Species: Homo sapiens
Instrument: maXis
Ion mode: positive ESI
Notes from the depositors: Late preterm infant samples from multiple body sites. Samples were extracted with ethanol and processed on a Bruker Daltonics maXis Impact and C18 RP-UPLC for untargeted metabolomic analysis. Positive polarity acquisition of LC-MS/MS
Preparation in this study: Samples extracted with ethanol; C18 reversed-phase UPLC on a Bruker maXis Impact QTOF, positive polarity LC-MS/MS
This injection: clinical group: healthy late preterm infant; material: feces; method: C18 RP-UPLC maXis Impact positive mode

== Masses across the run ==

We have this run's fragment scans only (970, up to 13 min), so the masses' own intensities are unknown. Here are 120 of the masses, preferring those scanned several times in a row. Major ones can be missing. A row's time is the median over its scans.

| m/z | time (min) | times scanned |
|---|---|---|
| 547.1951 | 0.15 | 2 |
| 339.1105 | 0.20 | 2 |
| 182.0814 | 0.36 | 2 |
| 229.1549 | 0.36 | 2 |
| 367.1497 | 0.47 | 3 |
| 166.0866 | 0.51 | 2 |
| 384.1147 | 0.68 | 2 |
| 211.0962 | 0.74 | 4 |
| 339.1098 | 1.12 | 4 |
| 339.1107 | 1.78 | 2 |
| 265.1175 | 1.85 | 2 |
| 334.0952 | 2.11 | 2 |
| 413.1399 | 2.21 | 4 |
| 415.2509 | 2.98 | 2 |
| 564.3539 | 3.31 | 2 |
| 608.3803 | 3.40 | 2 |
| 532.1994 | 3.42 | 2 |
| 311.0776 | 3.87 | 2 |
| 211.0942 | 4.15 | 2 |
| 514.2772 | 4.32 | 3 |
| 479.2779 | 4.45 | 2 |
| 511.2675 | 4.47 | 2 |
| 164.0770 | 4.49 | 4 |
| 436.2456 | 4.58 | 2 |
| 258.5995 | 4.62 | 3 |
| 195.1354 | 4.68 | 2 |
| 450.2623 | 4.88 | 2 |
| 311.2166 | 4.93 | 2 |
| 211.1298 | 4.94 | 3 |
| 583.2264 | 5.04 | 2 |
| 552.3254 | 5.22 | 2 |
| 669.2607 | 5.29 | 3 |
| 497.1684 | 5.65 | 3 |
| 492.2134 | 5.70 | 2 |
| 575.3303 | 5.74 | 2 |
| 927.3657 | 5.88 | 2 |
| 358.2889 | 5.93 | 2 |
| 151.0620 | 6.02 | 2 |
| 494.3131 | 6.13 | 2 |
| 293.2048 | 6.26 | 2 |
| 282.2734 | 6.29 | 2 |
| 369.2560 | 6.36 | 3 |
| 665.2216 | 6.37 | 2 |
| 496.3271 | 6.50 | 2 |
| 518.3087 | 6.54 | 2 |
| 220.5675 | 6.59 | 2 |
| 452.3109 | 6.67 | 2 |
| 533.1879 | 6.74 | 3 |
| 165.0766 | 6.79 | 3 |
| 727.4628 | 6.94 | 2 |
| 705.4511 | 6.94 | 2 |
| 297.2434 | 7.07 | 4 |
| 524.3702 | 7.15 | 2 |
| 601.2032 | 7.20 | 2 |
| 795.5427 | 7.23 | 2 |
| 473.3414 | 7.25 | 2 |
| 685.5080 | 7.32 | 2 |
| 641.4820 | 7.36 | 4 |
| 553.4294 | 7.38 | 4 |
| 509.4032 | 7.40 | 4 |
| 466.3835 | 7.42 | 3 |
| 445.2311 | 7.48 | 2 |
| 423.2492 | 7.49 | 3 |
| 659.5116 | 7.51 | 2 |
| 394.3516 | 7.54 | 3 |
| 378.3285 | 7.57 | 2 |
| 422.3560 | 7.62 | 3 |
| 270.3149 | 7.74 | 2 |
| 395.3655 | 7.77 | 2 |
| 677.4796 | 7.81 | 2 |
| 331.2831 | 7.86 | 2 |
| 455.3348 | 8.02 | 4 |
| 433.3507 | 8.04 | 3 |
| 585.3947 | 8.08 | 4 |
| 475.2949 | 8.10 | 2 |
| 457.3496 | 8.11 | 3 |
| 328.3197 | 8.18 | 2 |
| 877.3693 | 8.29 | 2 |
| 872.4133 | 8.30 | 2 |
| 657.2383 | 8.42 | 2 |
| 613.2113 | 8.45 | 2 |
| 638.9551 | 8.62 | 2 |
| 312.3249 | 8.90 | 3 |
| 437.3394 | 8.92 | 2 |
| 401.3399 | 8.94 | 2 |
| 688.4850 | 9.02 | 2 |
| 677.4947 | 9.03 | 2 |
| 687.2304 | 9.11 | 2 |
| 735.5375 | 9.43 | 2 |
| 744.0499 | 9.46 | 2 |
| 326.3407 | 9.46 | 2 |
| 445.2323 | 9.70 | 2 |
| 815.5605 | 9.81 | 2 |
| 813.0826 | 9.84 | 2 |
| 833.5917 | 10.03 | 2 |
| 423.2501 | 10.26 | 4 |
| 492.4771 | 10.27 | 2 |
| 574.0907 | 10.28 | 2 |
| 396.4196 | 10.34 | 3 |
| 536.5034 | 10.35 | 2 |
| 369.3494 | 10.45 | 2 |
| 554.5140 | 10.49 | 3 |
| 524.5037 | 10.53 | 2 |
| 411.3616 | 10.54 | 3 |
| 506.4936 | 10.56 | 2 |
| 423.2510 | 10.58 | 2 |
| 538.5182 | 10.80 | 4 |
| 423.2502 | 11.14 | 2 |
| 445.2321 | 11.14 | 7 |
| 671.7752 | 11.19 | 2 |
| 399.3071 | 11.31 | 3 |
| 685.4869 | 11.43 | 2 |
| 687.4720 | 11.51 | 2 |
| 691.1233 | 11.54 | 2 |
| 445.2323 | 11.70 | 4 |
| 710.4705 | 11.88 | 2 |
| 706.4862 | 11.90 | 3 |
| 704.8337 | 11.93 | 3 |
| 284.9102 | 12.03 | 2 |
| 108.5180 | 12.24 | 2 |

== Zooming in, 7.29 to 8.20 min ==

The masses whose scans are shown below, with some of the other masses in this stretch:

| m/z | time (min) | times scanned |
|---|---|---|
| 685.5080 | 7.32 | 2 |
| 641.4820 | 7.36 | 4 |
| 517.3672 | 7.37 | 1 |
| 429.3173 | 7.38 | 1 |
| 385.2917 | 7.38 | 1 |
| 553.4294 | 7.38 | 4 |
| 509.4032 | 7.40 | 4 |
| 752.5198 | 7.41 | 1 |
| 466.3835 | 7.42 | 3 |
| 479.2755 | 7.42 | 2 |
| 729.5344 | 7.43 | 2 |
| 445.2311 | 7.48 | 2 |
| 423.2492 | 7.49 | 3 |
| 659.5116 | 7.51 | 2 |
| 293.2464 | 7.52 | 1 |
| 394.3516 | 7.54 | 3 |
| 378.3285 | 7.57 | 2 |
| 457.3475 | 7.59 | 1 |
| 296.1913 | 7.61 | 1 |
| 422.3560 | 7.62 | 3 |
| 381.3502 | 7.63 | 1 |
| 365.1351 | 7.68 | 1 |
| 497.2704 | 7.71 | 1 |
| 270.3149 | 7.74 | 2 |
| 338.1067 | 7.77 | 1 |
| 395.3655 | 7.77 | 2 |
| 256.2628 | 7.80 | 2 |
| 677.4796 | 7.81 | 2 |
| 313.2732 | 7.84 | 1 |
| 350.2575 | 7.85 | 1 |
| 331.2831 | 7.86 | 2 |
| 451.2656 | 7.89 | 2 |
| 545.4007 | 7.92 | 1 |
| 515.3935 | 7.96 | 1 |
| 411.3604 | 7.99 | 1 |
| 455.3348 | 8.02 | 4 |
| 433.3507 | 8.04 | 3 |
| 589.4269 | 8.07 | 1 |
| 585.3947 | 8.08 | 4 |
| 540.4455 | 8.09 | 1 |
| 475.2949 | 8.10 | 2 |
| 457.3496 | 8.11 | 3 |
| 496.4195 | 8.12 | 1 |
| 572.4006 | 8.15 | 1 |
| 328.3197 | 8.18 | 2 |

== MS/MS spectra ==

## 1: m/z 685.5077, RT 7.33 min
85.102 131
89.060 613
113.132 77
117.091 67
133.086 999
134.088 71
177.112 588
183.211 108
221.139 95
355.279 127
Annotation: [M+H]+ of C35H72O12; a weak lead is CCCCCCCCCCCCCOCCOCCOCCOCCOCCOCCOCCOCCOCCOCCOCCO or something close to it. (p = 0.50).
Annotated peaks:
m/z 85.102 C6H13+
m/z 89.060 C4H9O2+
m/z 113.132 C8H17+
m/z 117.091 C6H13O2+
m/z 133.086 C6H13O3+
m/z 177.112 C8H17O4+
m/z 183.211 C13H27+
m/z 221.139 C10H21O5+
Possible structures for C35H72O12 [M+H]+ (probability):
CCCCCCCCCCCCCOCCOCCOCCOCCOCCOCCOCCOCCOCCOCCOCCO, p=0.42
CC(C)CCCCCCCCCCOCCOCCOCCOCCOCCOCCOCCOCCOCCOCCOCCO, p=0.05
none of these, p=0.53

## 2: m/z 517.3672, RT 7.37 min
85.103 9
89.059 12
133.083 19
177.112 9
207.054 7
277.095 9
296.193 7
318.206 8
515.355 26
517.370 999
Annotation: Ion formula C26H54NaO8+; adduct and structure open. This ion alone may not settle the call.

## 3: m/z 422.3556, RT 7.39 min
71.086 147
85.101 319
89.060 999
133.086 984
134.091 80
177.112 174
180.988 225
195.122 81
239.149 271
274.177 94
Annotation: Small ions: 89.060 C4H9O2+, 85.101 C6H13+, 71.086 C5H11+. Possible markers: 89.060 (polyethylene glycol unit).

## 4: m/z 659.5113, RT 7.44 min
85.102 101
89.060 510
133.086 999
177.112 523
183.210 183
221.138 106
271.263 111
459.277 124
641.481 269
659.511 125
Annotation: Small ions: 89.060 C4H9O2+, 85.102 C6H13+. Possible markers: 89.060 (polyethylene glycol unit).

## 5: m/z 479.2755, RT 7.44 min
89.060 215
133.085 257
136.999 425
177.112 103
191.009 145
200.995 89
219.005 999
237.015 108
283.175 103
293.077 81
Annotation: Small ions: 89.060 C4H9O2+. Possible markers: 89.060 (polyethylene glycol unit). Candidate ion formulas, none certain: C23H44O8P+, score 0.23; C25H39N2O7+, score 0.09.

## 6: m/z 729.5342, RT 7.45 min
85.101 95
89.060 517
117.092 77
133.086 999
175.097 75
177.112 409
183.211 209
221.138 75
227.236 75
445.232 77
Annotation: Ion formula probably C37H77O13+. This ion alone may not settle the call. (p = 0.87).
Annotated peaks:
m/z 85.101 C6H13+
m/z 89.060 C4H9O2+
m/z 117.092 C6H13O2+
m/z 133.086 C6H13O3+
m/z 175.097 C8H15O4+
m/z 177.112 C8H17O4+
m/z 183.211 C13H27+
m/z 221.138 C10H21O5+
m/z 227.236 C15H31O+

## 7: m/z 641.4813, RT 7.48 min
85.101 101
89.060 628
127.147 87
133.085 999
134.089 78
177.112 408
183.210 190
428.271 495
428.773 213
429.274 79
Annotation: [M+H]+ of C33H68O11; a weak lead is C13-Alcohol-10-ethoxylate, CCCCCCCCCCCCCOCCOCCOCCOCCOCCOCCOCCOCCOCCOCCO or something close to it. (p = 0.51). Likely class: Organooxygen compounds.
Annotated peaks:
m/z 85.101 C6H13+
m/z 89.060 C4H9O2+
m/z 127.147 C9H19+
m/z 133.085 C6H13O3+
m/z 177.112 C8H17O4+
m/z 183.210 C13H27+
Possible structures for C33H68O11 [M+H]+ (probability):
C13-Alcohol-10-ethoxylate, CCCCCCCCCCCCCOCCOCCOCCOCCOCCOCCOCCOCCOCCOCCO, p=0.34
CC(C)CCCCCCCCCCOCCOCCOCCOCCOCCOCCOCCOCCOCCOCCO, p=0.03
none of these, p=0.63

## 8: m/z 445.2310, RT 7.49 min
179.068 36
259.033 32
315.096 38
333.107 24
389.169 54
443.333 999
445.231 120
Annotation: Ion formula probably C20H39NaO7P+. Some main peaks are unassigned, so the spectrum may be mixed.

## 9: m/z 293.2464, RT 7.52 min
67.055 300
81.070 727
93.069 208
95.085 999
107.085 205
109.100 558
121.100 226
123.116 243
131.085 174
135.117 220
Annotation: Ion formula probably C19H33O2+. A better scan would help confirm this. (p = 0.76).
Annotated peaks:
m/z 67.055 C5H7+
m/z 81.070 C6H9+
m/z 93.069 C7H9+
m/z 95.085 C7H11+
m/z 107.085 C8H11+
m/z 109.100 C8H13+
m/z 121.100 C9H13+
m/z 123.116 C9H15+
m/z 131.085 C10H11+
m/z 135.117 C10H15+

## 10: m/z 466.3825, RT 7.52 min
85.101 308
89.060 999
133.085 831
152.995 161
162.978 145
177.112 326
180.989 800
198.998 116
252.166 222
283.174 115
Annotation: Small ions: 89.060 C4H9O2+, 85.101 C6H13+. Possible markers: 89.060 (polyethylene glycol unit).

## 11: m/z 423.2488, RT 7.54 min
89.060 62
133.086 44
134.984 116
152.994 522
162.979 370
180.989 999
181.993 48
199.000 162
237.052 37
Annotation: [M+H]+ of C20H39O7P; best candidate, uncertain: dibutyl 2-dibutoxyphosphorylbutanedioate, CCCCOC(=O)CC(C(=O)OCCCC)P(=O)(OCCCC)OCCCC. (p = 0.63).
Annotated peaks:
m/z 89.060 C4H9O2+
m/z 133.086 C6H13O3+
m/z 134.984 C3H4O4P+
m/z 152.994 C3H6O5P+
m/z 162.979 C4H4O5P+
m/z 180.989 C4H6O6P+
m/z 199.000 C4H8O7P+
Possible structures for C20H39O7P [M+H]+ (probability):
dibutyl 2-dibutoxyphosphorylbutanedioate, CCCCOC(=O)CC(C(=O)OCCCC)P(=O)(OCCCC)OCCCC, p=0.63
none of these, p=0.37

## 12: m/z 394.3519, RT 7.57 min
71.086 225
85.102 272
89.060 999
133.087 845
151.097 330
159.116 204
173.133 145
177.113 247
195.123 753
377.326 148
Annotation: [M+NH4]+ of C21H44O5; a weak lead is 2-[2-[2-(2-tridecoxyethoxy)ethoxy]ethoxy]ethanol, CCCCCCCCCCCCCOCCOCCOCCOCCO or something close to it. (p = 0.57).
Annotated peaks:
m/z 71.086 C5H11+
m/z 85.102 C6H13+
m/z 151.097 C6H15O4+
m/z 159.116 C12H15+
m/z 173.133 C13H17+
m/z 195.123 C8H19O5+
m/z 377.326 C21H45O5+ loss of NH3

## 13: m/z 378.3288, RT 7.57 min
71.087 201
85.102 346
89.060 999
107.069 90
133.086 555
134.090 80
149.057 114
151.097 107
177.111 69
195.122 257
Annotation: Small ions: 107.069 C4H11O3+, 89.060 C4H9O2+, 85.102 C6H13+, 71.087 C5H11+. Possible markers: 89.060 (polyethylene glycol unit).

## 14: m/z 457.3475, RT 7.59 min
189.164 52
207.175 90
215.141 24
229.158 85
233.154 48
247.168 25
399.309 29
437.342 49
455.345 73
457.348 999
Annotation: Ion formula probably C24H50NaO6+. This ion alone may not settle the call.

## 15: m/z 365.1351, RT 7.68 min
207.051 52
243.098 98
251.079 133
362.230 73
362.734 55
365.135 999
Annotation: Ion formula probably C20H22NaO5+. A better scan would help confirm this.

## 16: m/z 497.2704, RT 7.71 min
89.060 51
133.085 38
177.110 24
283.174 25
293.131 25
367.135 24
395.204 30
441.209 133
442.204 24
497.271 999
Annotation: Ion formula probably C24H42NaO9+. A better scan would help confirm this. (p = 0.74).
Annotated peaks:
m/z 89.060 C4H9O2+
m/z 133.085 C6H13O3+
m/z 177.110 C8H17O4+
m/z 283.174 C12H27O7+
m/z 367.135 C16H24NaO8+
m/z 441.209 C20H34NaO9+ loss of C4H8
m/z 497.271 C24H42NaO9+ (precursor)

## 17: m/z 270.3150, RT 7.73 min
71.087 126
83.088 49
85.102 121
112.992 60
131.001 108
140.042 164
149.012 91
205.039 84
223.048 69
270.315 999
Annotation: Ion formula probably C18H40N+.

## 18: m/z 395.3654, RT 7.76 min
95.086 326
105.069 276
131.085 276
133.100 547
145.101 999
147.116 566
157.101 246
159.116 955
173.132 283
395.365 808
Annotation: Ion formula probably C29H47+. (p = 0.88).
Annotated peaks:
m/z 95.086 C7H11+
m/z 105.069 C8H9+
m/z 131.085 C10H11+
m/z 133.100 C10H13+
m/z 145.101 C11H13+
m/z 147.116 C11H15+
m/z 157.101 C12H13+
m/z 159.116 C12H15+
m/z 173.132 C13H17+
m/z 395.365 C29H47+ (precursor)
Possible structures (probability):
Ikshusterol, CCC(CCC(C)C1CCC2C3C(O)C=C4CC(O)CCC4(C)C3CCC12C)C(C)C as [M+H-2H2O]+, p=0.19
Stigmast-4-ene-3,6-diol, CCC(CCC(C)C1CCC2C3CC(O)C4=CC(O)CCC4(C)C3CCC12C)C(C)C as [M+H-2H2O]+, p=0.04
CCC(CCC(C)C1CCC2C3C=CC4=CC=CCC4(C)C3CCC12C)C(C)C as [M+H]+, p=0.04
none of these, p=0.73

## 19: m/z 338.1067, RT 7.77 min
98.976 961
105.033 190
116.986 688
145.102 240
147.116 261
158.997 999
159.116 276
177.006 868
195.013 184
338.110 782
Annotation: Candidate ion formulas, none certain: C16H20NO5S+, score 0.25.

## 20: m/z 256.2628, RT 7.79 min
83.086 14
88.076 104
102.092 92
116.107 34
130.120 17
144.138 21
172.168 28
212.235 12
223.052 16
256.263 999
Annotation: [M+H]+ of C16H33NO; a weak lead is Palmitamide, CCCCCCCCCCCCCCCC(N)=O or something close to it. (p = 0.64).
Annotated peaks:
m/z 83.086 C6H11+
m/z 88.076 C4H10NO+
m/z 102.092 C5H12NO+
m/z 116.107 C6H14NO+
m/z 144.138 C8H18NO+
m/z 172.168 C10H22NO+ loss of C6H12
m/z 212.235 C14H30N+ loss of C2H4O
m/z 256.263 C16H34NO+ (precursor)
Possible structures for C16H33NO [M+H]+ (probability):
Palmitamide, CCCCCCCCCCCCCCCC(N)=O, p=0.47
N-methylpentadecanamide, CCCCCCCCCCCCCCC(=O)NC, p=0.05
none of these, p=0.48

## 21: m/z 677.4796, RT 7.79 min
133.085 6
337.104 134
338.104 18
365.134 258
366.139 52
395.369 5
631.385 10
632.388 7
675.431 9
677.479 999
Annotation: Ion formula probably C34H70NaO11+. This ion alone may not settle the call.

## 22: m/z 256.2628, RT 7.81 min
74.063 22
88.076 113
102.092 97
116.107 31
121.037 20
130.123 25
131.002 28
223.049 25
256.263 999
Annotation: [M+H]+ of C16H33NO; a weak lead is Palmitamide, CCCCCCCCCCCCCCCC(N)=O or something close to it. (p = 0.66). Likely class: Fatty Acyls.
Annotated peaks:
m/z 88.076 C4H10NO+
m/z 102.092 C5H12NO+
m/z 116.107 C6H14NO+
m/z 130.123 C7H16NO+
m/z 256.263 C16H34NO+ (precursor)
Possible structures for C16H33NO [M+H]+ (probability):
Palmitamide, CCCCCCCCCCCCCCCC(N)=O, p=0.48
N-methylpentadecanamide, CCCCCCCCCCCCCCC(=O)NC, p=0.05
none of these, p=0.47

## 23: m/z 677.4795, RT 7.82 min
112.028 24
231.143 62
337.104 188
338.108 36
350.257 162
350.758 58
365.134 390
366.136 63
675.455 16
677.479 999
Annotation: Ion formula probably C34H70NaO11+. This ion alone may not settle the call.

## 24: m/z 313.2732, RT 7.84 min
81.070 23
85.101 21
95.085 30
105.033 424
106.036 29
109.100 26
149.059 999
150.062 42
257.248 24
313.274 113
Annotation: Ion formula C19H37O3+; adduct and structure open. A better scan would help confirm this.

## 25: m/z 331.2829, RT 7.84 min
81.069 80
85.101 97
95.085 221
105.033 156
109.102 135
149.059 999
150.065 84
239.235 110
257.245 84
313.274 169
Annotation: Ion formula C19H39O4+; adduct and structure open. A better scan would help confirm this.

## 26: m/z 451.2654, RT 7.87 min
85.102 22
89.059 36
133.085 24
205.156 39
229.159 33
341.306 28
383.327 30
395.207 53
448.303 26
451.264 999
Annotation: C23H40NaO7+; most likely C23H40O7 as [M+Na]+. No structure assigned. This ion alone may not settle the call. (p = 0.81).
Annotated peaks:
m/z 85.102 C6H13+
m/z 89.059 C4H9O2+
m/z 133.085 C6H13O3+
m/z 229.159 C16H21O+
m/z 395.207 C19H32NaO7+ loss of C4H8
m/z 451.264 C23H40NaO7+ (precursor)

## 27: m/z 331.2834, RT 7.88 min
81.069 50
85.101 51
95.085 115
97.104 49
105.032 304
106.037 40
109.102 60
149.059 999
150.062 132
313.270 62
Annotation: Ion formula C19H39O4+; adduct and structure open.

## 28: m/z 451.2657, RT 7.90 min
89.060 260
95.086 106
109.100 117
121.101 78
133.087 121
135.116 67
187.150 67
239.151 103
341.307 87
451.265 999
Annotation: C23H40NaO7+; most likely C23H40O7 as [M+Na]+. No structure assigned. This ion alone may not settle the call. (p = 0.82).
Annotated peaks:
m/z 89.060 C4H9O2+
m/z 95.086 C7H11+
m/z 121.101 C9H13+
m/z 133.087 C6H13O3+
m/z 135.116 C10H15+
m/z 187.150 C14H19+
m/z 451.265 C23H40NaO7+ (precursor)

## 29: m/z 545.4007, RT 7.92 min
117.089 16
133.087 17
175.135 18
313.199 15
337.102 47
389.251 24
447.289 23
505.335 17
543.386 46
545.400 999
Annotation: Ion formula probably C28H58NaO8+. This ion alone may not settle the call.

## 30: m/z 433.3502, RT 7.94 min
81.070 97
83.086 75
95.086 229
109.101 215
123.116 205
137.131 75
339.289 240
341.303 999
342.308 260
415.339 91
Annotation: [M+H]+ of C24H48O6; a weak lead is 3-(2,3-Dihydroxypropoxy)-2-hydroxypropyl stearate, CCCCCCCCCCCCCCCCCC(=O)OCC(O)COCC(O)CO or something close to it. A better scan would help confirm this. (p = 0.50).
Annotated peaks:
m/z 81.070 C6H9+
m/z 83.086 C6H11+
m/z 95.086 C7H11+
m/z 109.101 C8H13+
m/z 123.116 C9H15+
m/z 137.131 C10H17+
m/z 339.289 C21H39O3+
m/z 341.303 C21H41O3+ loss of C3H8O3
m/z 415.339 C24H47O5+ loss of H2O

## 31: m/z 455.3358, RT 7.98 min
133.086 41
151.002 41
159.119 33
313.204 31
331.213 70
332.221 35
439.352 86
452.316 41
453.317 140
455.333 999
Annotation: Elutes with scan 30, and together they fit one molecule, C24H48O6, as [M+H]+ there and [M+Na]+ here. The ion is then C24H48NaO6+.

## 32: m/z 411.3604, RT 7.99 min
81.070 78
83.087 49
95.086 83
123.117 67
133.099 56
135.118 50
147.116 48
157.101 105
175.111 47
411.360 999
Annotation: Ion formula probably C29H47O+. (p = 0.83).
Annotated peaks:
m/z 81.070 C6H9+
m/z 83.087 C6H11+
m/z 95.086 C7H11+
m/z 123.117 C9H15+
m/z 135.118 C10H15+
m/z 147.116 C11H15+
m/z 157.101 C12H13+
m/z 175.111 C12H15O+
m/z 411.360 C29H47O+ (precursor)
Possible structures for C29H46O [M+H]+ (probability):
CCC(CCC(C)C1CCC2C3CC(=O)C4=CC=CCC4(C)C3CCC12C)C(C)C, p=0.13
CC(=CCC(C)C1CC1C)C1CCC2C3CC=C4CC(O)CCC4(C)C3CCC12C, p=0.10
CC=C(CCC(C)C1CCC2C3CC=C4CC(=O)CCC4(C)C3CCC12C)C(C)C, p=0.08
CC1=CC2CCC3(C)C4CCC5(C)C(C(C)CCCC(C)C)CCC5C4CC23C1=O, p=0.06
none of these, p=0.63

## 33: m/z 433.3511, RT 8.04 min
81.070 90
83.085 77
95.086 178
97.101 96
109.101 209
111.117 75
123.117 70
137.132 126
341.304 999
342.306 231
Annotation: [M+H]+ of C24H48O6; a weak lead is 3-(2,3-Dihydroxypropoxy)-2-hydroxypropyl stearate, CCCCCCCCCCCCCCCCCC(=O)OCC(O)COCC(O)CO or something close to it. (p = 0.53).
Annotated peaks:
m/z 81.070 C6H9+
m/z 83.085 C6H11+
m/z 95.086 C7H11+
m/z 97.101 C7H13+
m/z 109.101 C8H13+
m/z 111.117 C8H15+
m/z 123.117 C9H15+
m/z 137.132 C10H17+
m/z 341.304 C21H41O3+ loss of C3H8O3

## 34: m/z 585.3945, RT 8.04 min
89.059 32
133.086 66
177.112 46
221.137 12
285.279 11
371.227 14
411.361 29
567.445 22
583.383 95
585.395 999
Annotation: Ion formula probably C30H58NaO9+. This spectrum alone may not be enough to confirm it. (p = 0.57).
Annotated peaks:
m/z 89.059 C4H9O2+
m/z 133.086 C6H13O3+
m/z 177.112 C8H17O4+
m/z 221.137 C10H21O5+
m/z 285.279 C18H37O2+
m/z 371.227 C16H35O9+
m/z 585.395 C30H58NaO9+ (precursor)
Possible structures for C30H58O9 [M+Na]+ (probability):
CCCCCCCCCCCCCCCCCC(=O)OCCOCCOCCOCCOCCOCC(=O)O, p=0.37
none of these, p=0.63

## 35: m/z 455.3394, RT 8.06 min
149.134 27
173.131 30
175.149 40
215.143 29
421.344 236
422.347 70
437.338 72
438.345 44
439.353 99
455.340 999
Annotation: Elutes with scan 30, and together they fit one molecule, C24H48O6, as [M+H]+ there and [M+Na]+ here. Without that clue: Small ions: 149.134 C11H17+.

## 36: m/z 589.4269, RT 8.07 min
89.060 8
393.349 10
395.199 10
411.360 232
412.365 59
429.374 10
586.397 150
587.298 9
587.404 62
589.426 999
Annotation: Ion formula probably C30H62NaO9+. This ion alone may not settle the call.

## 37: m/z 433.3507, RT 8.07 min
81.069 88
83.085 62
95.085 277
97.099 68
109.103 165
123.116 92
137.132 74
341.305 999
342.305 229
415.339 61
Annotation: [M+H]+ of C24H48O6; a weak lead is 3-(2,3-Dihydroxypropoxy)-2-hydroxypropyl stearate, CCCCCCCCCCCCCCCCCC(=O)OCC(O)COCC(O)CO or something close to it. (p = 0.53).
Annotated peaks:
m/z 81.069 C6H9+
m/z 83.085 C6H11+
m/z 95.085 C7H11+
m/z 97.099 C7H13+
m/z 109.103 C8H13+
m/z 123.116 C9H15+
m/z 137.132 C10H17+
m/z 341.305 C21H41O3+ loss of C3H8O3
m/z 415.339 C24H47O5+ loss of H2O

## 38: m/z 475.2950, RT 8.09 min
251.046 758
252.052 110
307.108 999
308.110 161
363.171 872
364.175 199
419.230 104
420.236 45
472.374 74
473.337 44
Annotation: [M+H]+ of C28H43O4P; best candidate, uncertain: bis(2,4-ditert-butylphenyl) hydrogen phosphate, CC(C)(C)c1ccc(OP(=O)(O)Oc2ccc(C(C)(C)C)cc2C(C)(C)C)c(C(C)(C)C)c1. (p = 0.56).
Annotated peaks:
m/z 251.046 C12H12O4P+
m/z 307.108 C16H20O4P+
m/z 363.171 C20H28O4P+
m/z 419.230 C24H36O4P+ loss of C4H8
Possible structures for C28H43O4P [M+H]+ (probability):
bis(2,4-ditert-butylphenyl) hydrogen phosphate, CC(C)(C)c1ccc(OP(=O)(O)Oc2ccc(C(C)(C)C)cc2C(C)(C)C)c(C(C)(C)C)c1, p=0.56
none of these, p=0.44

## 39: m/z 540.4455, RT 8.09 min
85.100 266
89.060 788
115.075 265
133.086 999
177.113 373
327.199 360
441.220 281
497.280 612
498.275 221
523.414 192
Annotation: [M+NH4]+ of C28H58O8; a weak lead is CCCCCCCCCCCCCCOCCOCCOCCOCCOCCOCCOCCO or something close to it. A better scan would help confirm this. (p = 0.53).
Annotated peaks:
m/z 85.100 C6H13+
m/z 115.075 C6H11O2+
m/z 327.199 C14H31O8+

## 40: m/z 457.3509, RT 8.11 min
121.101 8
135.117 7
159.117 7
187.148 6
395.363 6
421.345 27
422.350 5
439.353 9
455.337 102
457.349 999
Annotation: Small ions: 159.117 C12H15+, 135.117 C10H15+.

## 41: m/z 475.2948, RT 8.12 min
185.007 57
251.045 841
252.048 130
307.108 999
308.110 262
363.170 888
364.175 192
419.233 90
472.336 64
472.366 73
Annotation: C28H44O4P+; most likely C28H43O4P as [M+H]+. No structure assigned. (p = 0.89).
Annotated peaks:
m/z 251.045 C12H12O4P+
m/z 307.108 C16H20O4P+
m/z 363.170 C20H28O4P+
m/z 419.233 C24H36O4P+ loss of C4H8

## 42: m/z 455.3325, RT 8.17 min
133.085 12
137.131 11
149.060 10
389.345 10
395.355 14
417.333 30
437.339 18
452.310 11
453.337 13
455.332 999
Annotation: This mass peaks at the same time as that of scan 30, and together they fit one molecule, C24H48O6, as [M+H]+ there and [M+Na]+ here. The ion is then C24H48NaO6+.

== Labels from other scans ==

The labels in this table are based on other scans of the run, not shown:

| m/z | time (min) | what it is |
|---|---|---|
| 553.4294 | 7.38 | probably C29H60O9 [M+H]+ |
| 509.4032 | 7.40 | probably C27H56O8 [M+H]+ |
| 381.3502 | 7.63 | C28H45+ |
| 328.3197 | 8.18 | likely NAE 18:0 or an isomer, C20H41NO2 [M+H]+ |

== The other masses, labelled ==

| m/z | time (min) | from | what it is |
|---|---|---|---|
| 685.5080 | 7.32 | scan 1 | tentatively CCCCCCCCCCCCCOCCOCCOCCOCCOCCOCCOCCOCCOCCOCCOCCO or an isomer, C35H72O12 [M+H]+, usually a lab contaminant |
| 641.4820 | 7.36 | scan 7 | tentatively C13-Alcohol-10-ethoxylate or an isomer, C33H68O11 [M+H]+, usually a lab contaminant |
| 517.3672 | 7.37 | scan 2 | probably C26H54NaO8+ |
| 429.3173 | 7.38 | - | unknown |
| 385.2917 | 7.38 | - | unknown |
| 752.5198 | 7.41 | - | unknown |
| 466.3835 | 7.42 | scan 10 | unknown |
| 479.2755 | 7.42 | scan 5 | unknown |
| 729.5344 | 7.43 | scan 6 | tentatively C37H77O13+ |
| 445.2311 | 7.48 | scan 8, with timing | probably [M+Na]+ of the molecule that gives 423.2492 (tentatively dibutyl 2-dibutoxyphosphorylbutanedioate), usually a lab contaminant |
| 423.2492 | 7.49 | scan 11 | tentatively dibutyl 2-dibutoxyphosphorylbutanedioate, C20H39O7P [M+H]+, usually a lab contaminant |
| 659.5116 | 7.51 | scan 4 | unknown |
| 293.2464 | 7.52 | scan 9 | tentatively C19H33O2+ |
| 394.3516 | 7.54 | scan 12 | tentatively 2-[2-[2-(2-tridecoxyethoxy)ethoxy]ethoxy]ethanol or an isomer, C21H44O5 [M+NH4]+, usually a lab contaminant |
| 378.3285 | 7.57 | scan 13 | unknown |
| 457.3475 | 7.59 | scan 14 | tentatively C24H50NaO6+ |
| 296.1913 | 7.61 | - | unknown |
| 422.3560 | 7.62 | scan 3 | unknown |
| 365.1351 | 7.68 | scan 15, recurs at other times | tentatively C20H22NaO5+ (perhaps background, or a peak's tail) |
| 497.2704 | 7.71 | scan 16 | tentatively C24H42NaO9+ |
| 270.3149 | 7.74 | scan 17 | tentatively C18H40N+ |
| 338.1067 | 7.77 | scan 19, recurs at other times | unknown (perhaps background, or a peak's tail) |
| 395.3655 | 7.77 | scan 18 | tentatively C29H47+ |
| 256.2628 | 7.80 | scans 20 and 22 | tentatively Palmitamide or an isomer, C16H33NO [M+H]+, usually a lab contaminant |
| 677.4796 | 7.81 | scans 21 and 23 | tentatively C34H70NaO11+ |
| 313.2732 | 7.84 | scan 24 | probably C19H37O3+ |
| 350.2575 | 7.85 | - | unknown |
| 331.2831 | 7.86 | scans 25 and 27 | probably C19H39O4+ |
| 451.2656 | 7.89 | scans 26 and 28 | probably C23H40O7 [M+Na]+ |
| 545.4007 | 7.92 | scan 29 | tentatively C28H58NaO8+ |
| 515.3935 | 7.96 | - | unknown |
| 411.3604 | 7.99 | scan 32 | tentatively C29H47O+ |
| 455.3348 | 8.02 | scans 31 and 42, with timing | probably [M+Na]+ of the molecule that gives 433.3507 (C24H48O6), usually a lab contaminant |
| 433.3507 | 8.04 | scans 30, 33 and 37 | tentatively 3-(2,3-Dihydroxypropoxy)-2-hydroxypropyl stearate or an isomer, C24H48O6 [M+H]+, usually a lab contaminant |
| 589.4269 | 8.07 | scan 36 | tentatively C30H62NaO9+ |
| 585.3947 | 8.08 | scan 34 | tentatively C30H58NaO9+ |
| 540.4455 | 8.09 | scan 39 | tentatively CCCCCCCCCCCCCCOCCOCCOCCOCCOCCOCCOCCO or an isomer, C28H58O8 [M+NH4]+, usually a lab contaminant |
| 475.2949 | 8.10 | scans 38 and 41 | tentatively bis(2,4-ditert-butylphenyl) hydrogen phosphate, C28H43O4P [M+H]+, usually a lab contaminant |
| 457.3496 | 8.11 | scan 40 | unknown |
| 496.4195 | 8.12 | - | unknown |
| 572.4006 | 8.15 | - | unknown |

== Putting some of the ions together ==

- At 7.49 min, 2 masses probably come from one molecule, tentatively dibutyl 2-dibutoxyphosphorylbutanedioate (C20H39O7P), usually a lab contaminant: 423.2492 [M+H]+ and 445.2311 [M+Na]+.
- At 8.04 min, 2 masses probably come from one molecule, tentatively 3-(2,3-Dihydroxypropoxy)-2-hydroxypropyl stearate or an isomer (C24H48O6), usually a lab contaminant: 433.3507 [M+H]+ and 455.3348 [M+Na]+.